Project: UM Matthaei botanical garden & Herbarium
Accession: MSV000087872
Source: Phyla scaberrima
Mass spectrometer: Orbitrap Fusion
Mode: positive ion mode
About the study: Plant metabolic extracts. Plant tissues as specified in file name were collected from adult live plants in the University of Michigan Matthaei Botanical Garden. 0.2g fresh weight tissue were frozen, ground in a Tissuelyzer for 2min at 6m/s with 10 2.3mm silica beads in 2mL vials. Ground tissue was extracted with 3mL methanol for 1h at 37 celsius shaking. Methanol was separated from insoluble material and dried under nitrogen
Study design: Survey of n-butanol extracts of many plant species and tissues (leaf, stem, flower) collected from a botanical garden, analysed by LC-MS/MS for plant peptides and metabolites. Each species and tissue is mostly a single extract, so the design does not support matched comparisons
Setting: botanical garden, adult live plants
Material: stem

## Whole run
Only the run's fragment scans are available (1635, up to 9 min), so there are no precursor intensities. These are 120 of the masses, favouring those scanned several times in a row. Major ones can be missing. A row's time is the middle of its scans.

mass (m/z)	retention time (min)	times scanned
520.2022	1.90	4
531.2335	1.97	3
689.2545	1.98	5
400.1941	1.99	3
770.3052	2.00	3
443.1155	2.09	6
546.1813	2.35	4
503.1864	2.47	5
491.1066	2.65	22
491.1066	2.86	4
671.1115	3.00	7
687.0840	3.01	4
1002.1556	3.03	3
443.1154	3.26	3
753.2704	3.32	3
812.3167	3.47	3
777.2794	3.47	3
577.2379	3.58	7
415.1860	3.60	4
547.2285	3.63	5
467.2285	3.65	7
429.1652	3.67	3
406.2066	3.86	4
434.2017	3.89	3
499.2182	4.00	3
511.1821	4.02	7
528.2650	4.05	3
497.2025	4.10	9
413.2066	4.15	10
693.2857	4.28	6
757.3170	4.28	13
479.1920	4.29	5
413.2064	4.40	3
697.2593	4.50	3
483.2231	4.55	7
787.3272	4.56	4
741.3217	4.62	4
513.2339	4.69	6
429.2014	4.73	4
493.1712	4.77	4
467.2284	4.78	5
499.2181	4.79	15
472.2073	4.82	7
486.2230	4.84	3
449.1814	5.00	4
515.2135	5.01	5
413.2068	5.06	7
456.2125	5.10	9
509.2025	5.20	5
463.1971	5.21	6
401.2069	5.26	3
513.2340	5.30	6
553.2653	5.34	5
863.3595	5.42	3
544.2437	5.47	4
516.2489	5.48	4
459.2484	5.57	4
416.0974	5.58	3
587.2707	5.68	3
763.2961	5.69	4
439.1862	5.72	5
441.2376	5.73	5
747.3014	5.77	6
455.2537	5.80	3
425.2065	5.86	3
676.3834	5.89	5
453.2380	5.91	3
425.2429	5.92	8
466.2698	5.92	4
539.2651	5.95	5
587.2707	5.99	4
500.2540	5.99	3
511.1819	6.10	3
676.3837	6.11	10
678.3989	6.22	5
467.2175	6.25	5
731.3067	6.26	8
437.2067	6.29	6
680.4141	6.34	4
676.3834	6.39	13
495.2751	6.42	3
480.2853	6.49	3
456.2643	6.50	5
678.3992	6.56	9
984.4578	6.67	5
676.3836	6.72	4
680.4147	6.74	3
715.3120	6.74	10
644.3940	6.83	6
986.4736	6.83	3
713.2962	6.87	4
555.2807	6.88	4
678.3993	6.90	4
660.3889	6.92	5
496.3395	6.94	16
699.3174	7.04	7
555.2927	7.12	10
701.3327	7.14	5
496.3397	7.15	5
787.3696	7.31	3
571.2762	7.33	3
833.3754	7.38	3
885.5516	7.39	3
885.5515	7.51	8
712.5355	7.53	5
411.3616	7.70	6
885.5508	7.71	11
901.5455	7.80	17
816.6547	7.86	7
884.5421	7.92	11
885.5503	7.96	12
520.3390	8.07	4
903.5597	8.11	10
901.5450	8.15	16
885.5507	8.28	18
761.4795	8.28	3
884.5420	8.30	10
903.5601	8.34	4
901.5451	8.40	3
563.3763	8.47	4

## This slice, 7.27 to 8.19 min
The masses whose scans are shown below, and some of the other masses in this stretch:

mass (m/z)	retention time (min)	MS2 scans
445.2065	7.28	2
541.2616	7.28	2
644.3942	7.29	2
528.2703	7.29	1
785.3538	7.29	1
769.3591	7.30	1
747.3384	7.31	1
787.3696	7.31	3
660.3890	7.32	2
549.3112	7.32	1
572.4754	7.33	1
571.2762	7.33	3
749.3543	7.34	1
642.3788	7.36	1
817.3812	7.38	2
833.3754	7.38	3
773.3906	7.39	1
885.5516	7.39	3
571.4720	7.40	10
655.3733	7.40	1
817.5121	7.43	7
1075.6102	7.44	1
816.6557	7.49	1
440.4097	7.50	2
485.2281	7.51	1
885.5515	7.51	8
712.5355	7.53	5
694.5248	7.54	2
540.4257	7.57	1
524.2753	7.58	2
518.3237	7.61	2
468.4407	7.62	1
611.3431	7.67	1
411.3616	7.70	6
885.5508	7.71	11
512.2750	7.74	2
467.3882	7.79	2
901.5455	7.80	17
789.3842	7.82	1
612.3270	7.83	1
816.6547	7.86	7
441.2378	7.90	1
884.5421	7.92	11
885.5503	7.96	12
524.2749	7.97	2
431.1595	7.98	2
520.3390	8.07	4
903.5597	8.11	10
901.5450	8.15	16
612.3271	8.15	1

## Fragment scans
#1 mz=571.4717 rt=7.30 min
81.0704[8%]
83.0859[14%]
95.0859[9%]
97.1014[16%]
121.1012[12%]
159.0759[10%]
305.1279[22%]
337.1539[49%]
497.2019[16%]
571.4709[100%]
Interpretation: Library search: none. No confident formula. By mass alone: 159.0759 C6H11N2O3+, 121.1012 C9H13+, 97.1014 C7H13+.

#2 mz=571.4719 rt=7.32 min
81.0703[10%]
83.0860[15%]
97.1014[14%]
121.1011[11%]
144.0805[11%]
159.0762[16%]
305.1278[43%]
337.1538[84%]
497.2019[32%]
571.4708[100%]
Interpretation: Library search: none. No confident formula. By mass alone: 159.0762 C6H11N2O3+, 144.0805 C10H10N+, 121.1011 C9H13+, 97.1014 C7H13+.

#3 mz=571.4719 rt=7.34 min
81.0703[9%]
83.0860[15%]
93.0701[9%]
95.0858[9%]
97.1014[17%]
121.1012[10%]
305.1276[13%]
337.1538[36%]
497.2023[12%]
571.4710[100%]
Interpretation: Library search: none. No confident formula. By mass alone: 121.1012 C9H13+, 97.1014 C7H13+, 95.0858 C7H11+, 93.0701 C7H9+.

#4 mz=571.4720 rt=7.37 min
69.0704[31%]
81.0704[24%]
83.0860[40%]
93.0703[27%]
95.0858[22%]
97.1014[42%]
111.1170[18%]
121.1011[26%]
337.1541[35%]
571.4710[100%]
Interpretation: Assigned ions: 97.1014 C7H13+, 93.0703 C7H9+, 83.0860 C6H11+, 69.0704 C5H9+. Best ion formula, uncertain: C37H63O4+.

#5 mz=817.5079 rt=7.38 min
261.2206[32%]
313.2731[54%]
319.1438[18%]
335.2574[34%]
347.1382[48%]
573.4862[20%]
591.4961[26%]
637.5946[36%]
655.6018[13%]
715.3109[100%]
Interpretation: Best ion formula, uncertain: C41H78NaO12S+. This ion alone may not settle the call.

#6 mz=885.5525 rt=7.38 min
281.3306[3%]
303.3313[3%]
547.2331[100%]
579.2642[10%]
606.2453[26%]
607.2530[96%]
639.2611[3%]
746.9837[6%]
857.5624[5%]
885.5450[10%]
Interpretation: Peaks explained: 607.2530 C35H35N4O6+, 547.2331 C33H31N4O4+. Tentatively Pheophytin-b, C=Cc1c(C)c2cc3nc(c4c5[nH]c(cc6nc(cc1[nH]2)C(C=O)=C6CC)c(C)c5C(=O)C4C(=O)OC)C(CCC(=O)OCC=C(C)CCCC(C)CCCC(C)CCCC(C)C)C3C or a related isomer (C55H72N4O6, [M+H]+). Confidence 0.66.

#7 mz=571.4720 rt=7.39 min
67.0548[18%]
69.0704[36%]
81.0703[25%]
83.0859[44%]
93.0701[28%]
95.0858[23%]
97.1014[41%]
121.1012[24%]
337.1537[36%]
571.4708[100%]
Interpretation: Best ion formula, uncertain: C37H63O4+. The call may need more than this one scan. Confidence 0.50.

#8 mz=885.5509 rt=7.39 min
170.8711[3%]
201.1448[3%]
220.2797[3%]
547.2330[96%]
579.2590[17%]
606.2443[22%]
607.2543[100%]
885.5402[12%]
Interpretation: Fragments: 607.2543 C35H35N4O6+, 547.2330 C33H31N4O4+. Tentatively Pheophytin-b, C=Cc1c(C)c2cc3nc(c4c5[nH]c(cc6nc(cc1[nH]2)C(C=O)=C6CC)c(C)c5C(=O)C4C(=O)OC)C(CCC(=O)OCC=C(C)CCCC(C)CCCC(C)CCCC(C)C)C3C or a related isomer (C55H72N4O6, [M+H]+). Confidence 0.66. Likely class: Tetrapyrroles and derivatives.

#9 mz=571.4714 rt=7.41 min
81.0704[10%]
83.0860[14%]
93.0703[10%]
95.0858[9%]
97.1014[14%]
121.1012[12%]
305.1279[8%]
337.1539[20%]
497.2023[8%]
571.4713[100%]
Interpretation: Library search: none. No confident formula. By mass alone: 121.1012 C9H13+, 97.1014 C7H13+, 95.0858 C7H11+.

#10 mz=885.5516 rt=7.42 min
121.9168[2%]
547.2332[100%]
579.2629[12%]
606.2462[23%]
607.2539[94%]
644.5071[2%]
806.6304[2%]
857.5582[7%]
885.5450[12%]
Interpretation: Assigned ions: 857.5582 C54H73N4O5+, 607.2539 C35H35N4O6+, 547.2332 C33H31N4O4+. Tentatively Pheophytin-b, C=Cc1c(C)c2cc3nc(c4c5[nH]c(cc6nc(cc1[nH]2)C(C=O)=C6CC)c(C)c5C(=O)C4C(=O)OC)C(CCC(=O)OCC=C(C)CCCC(C)CCCC(C)CCCC(C)C)C3C or a related isomer (C55H72N4O6, [M+H]+). Confidence 0.67. Likely class: Tetrapyrroles and derivatives.

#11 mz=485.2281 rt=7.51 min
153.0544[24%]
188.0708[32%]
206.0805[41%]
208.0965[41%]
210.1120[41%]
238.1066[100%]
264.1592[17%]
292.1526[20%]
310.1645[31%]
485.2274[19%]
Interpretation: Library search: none. No confident formula. By mass alone: 153.0544 C8H9O3+.

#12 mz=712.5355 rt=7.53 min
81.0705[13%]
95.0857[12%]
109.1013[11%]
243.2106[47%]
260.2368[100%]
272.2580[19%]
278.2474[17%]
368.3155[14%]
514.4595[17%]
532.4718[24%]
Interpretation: Fragment formulas: 260.2368 C18H30N+, 243.2106 C18H27+. Tentatively the lipid HexCer 34:3;O3 (C40H73NO9, [M+H]+). Confidence 0.60.

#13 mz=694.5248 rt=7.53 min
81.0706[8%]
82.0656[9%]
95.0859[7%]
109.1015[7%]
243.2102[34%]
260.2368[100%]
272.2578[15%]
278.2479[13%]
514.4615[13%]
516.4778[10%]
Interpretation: Appears at about the same time as scan 12, and together they fit one molecule, C40H73NO9, as [M+H]+ there and [M+H-H2O]+ here. From this scan alone: Fragments: 272.2578 C16H34NO2+, 260.2368 C18H30N+, 243.2102 C18H27+. [M+H]+ of HexCer 34:4;O2, C40H71NO8. Confidence 0.92.

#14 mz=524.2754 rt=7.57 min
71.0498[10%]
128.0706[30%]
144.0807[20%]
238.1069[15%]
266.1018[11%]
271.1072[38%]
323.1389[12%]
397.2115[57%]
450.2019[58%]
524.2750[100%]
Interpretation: Fragments: 450.2019 C25H28N3O5+, 397.2115 C23H29N2O4+. Ion C29H38N3O6+, likely [M+H]+ of C29H37N3O6; structure open. Confidence 0.78.

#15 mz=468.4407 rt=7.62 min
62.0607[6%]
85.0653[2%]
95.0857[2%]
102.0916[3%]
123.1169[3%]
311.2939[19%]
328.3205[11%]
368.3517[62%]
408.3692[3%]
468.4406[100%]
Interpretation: Assigned ions: 368.3517 C23H46NO2+, 328.3205 C20H42NO2+, 311.2939 C20H39O2+. Tentatively CCCCCCCCCCCCCCCCCC(=O)OCCN1C(C)(C)CC(O)CC1(C)C or a related isomer (C29H57NO3, [M+H]+). Confidence 0.70.

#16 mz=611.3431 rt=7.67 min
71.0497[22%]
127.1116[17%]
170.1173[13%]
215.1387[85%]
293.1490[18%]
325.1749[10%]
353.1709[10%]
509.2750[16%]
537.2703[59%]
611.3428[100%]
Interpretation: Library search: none. Formula candidates: C33H47N4O7+ 0.13. By mass alone: 170.1173 C9H16NO2+, 127.1116 C8H15O+.

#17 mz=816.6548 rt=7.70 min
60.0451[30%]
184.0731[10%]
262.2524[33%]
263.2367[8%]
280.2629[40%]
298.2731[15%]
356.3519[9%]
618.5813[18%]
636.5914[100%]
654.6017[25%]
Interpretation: Assigned product ions: 636.5914 C40H78NO4+, 280.2629 C18H34NO+, 262.2524 C18H32N+, 60.0451 C2H6NO+. Tentatively the lipid HexCer 40:1;O4 (C46H89NO10, [M+H]+). Confidence 0.68.

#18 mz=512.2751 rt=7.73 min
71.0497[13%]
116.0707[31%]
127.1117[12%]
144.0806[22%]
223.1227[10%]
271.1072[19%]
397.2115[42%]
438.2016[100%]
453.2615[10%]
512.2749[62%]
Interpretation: Fragments: 438.2016 C24H28N3O5+, 397.2115 C23H29N2O4+, 144.0806 C10H10N+, 116.0707 C5H10NO2+. Best ion formula, uncertain: C28H38N3O6+. Confidence 0.68.

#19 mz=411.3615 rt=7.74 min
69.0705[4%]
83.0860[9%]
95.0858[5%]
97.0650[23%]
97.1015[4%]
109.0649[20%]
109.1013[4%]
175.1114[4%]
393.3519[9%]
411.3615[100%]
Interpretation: Assigned product ions: 393.3519 C29H45+, 109.0649 C7H9O+, 97.0650 C6H9O+, 83.0860 C6H11+. Ion C29H47O+, likely [M+H]+ of C29H46O; structure open. Confidence 0.95.
Ranked candidates for C29H46O [M+H]+:
  Stigmasta-4,22-dien-3-one, CCC(C=CC(C)C1CCC2C3CCC4=CC(=O)CCC4(C)C3CCC12C)C(C)C, p=21%
  C=C(CCC(C)C1CCC2C3CCC4=CC(=O)CCC4(C)C3CCC12C)C(C)CC, p=3%
  other, p=76%

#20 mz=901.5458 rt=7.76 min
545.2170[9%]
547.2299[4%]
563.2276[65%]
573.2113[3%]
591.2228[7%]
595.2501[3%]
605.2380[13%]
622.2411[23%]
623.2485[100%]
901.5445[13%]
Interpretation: Assigned product ions: 623.2485 C35H35N4O7+, 605.2380 C35H33N4O6+, 591.2228 C34H31N4O6+, 563.2276 C33H31N4O5+, 545.2170 C33H29N4O4+. Tentatively C=CC1=C(C)C2=NC1=CC1=NC(=C(CC)C1=CO)C=c1[nH]c3c(c1C)C(=O)C(O)(C(=O)OC)C=3C1=NC(=C2)C(C)C1CCC(=O)OCC=C(C)CCCC(C)CCCC(C)CCCC(C)C or a related isomer (C55H72N4O7, [M+H]+). Confidence 0.51.

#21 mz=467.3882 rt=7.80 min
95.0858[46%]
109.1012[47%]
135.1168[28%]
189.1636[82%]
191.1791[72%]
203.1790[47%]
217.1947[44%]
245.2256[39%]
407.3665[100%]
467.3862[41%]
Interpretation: Ion formula C32H51O2+; adduct and structure open. Confidence 1.00. Likely class: Prenol lipids.

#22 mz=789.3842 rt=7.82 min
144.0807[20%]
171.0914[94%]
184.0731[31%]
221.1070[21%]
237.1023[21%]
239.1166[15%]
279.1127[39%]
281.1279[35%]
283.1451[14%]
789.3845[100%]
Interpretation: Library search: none. No confident formula. By mass alone: 171.0914 C11H11N2+, 144.0807 C10H10N+.

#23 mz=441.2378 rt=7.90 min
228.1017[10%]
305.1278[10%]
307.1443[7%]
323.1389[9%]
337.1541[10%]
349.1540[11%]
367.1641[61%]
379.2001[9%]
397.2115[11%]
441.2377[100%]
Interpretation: Assigned product ions: 397.2115 C23H29N2O4+, 367.1641 C21H23N2O4+, 337.1541 C20H21N2O3+, 228.1017 C14H14NO2+. Ion C25H33N2O5+, likely [M+H]+ of C25H32N2O5; structure open. Confidence 0.86.
Ranked candidates for C25H32N2O5 [M+H]+:
  Ifetroban, CCCCCNC(=O)c1coc(C2C3CCC(O3)C2Cc2ccccc2CCC(=O)O)n1, p=10%
  Cc1c(Oc2ccccc2)ccc([N+](=O)[O-])c1N1CCCC(CCC(=O)OC(C)(C)C)C1, p=5%
  COC(=O)C(C(C)O)C1CC2c3[nH]c4ccccc4c3CCN2C=C1C(=O)OC(C)(C)C, p=4%
  other, p=81%

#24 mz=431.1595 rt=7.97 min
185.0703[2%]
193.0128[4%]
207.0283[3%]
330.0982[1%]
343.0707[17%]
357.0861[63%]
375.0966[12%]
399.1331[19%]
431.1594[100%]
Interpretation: Fragments: 399.1331 C24H19N2O4+, 375.0966 C21H15N2O5+, 357.0861 C21H13N2O4+, 343.0707 C20H11N2O4+, 207.0283 C10H7O5+, 193.0128 C9H5O5+. Ion formula C25H23N2O5+; adduct and structure open. Confidence 0.94.

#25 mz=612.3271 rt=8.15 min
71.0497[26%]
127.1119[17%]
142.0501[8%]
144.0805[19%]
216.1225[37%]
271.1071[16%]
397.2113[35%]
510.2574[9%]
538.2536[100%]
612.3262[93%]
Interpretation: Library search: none. No confident formula. By mass alone: 144.0805 C10H10N+, 142.0501 C6H8NO3+, 127.1119 C8H15O+.

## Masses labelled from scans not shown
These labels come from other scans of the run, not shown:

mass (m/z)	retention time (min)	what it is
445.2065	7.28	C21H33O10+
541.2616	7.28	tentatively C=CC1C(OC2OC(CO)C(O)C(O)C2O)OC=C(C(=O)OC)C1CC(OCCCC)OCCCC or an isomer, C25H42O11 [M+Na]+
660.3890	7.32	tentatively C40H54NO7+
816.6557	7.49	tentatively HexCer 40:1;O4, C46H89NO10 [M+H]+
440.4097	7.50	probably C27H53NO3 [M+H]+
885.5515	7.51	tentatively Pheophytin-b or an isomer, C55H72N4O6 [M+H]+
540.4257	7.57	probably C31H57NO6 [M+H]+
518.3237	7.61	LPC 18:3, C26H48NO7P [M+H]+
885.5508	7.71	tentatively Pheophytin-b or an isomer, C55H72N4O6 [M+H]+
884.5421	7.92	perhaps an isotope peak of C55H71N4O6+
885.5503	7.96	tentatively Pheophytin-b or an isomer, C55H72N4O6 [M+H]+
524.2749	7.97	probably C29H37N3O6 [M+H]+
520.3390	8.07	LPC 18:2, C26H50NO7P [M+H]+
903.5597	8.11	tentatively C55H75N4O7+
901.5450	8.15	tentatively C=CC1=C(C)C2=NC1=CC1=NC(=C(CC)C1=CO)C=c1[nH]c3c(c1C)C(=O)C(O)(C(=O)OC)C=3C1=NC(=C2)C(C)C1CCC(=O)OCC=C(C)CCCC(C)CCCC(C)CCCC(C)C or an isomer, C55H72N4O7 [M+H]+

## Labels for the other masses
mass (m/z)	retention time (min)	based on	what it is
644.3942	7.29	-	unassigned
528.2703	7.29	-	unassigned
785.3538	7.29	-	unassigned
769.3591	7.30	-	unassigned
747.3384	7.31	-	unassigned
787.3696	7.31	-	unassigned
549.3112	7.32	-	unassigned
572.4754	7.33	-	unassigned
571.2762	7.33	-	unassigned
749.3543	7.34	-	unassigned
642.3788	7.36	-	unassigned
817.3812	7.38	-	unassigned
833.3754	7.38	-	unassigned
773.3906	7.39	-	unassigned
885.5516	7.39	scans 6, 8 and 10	tentatively Pheophytin-b or an isomer, C55H72N4O6 [M+H]+
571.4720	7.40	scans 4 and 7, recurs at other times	tentatively C37H63O4+ (perhaps background, or a peak's tail)
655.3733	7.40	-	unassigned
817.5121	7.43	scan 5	tentatively C41H78NaO12S+
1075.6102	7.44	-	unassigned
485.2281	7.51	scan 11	unassigned
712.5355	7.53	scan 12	tentatively HexCer 34:3;O3, C40H73NO9 [M+H]+
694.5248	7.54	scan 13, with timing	HexCer 34:4;O2, C40H71NO8 [M+H]+, though it may just be [M+H-H2O]+ of the molecule that gives 712.5355 (tentatively HexCer 34:3;O3)
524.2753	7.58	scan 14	probably C29H37N3O6 [M+H]+
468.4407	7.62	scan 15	tentatively CCCCCCCCCCCCCCCCCC(=O)OCCN1C(C)(C)CC(O)CC1(C)C or an isomer, C29H57NO3 [M+H]+, usually a lab contaminant
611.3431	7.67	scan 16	unassigned
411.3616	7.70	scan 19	probably C29H46O [M+H]+
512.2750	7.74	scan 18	tentatively C28H38N3O6+
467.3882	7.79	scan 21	C32H51O2+
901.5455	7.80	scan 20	tentatively C=CC1=C(C)C2=NC1=CC1=NC(=C(CC)C1=CO)C=c1[nH]c3c(c1C)C(=O)C(O)(C(=O)OC)C=3C1=NC(=C2)C(C)C1CCC(=O)OCC=C(C)CCCC(C)CCCC(C)CCCC(C)C or an isomer, C55H72N4O7 [M+H]+
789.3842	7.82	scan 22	unassigned
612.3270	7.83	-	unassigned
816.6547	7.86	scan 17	tentatively HexCer 40:1;O4, C46H89NO10 [M+H]+
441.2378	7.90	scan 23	probably C25H32N2O5 [M+H]+
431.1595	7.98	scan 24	C25H23N2O5+
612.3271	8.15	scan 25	unassigned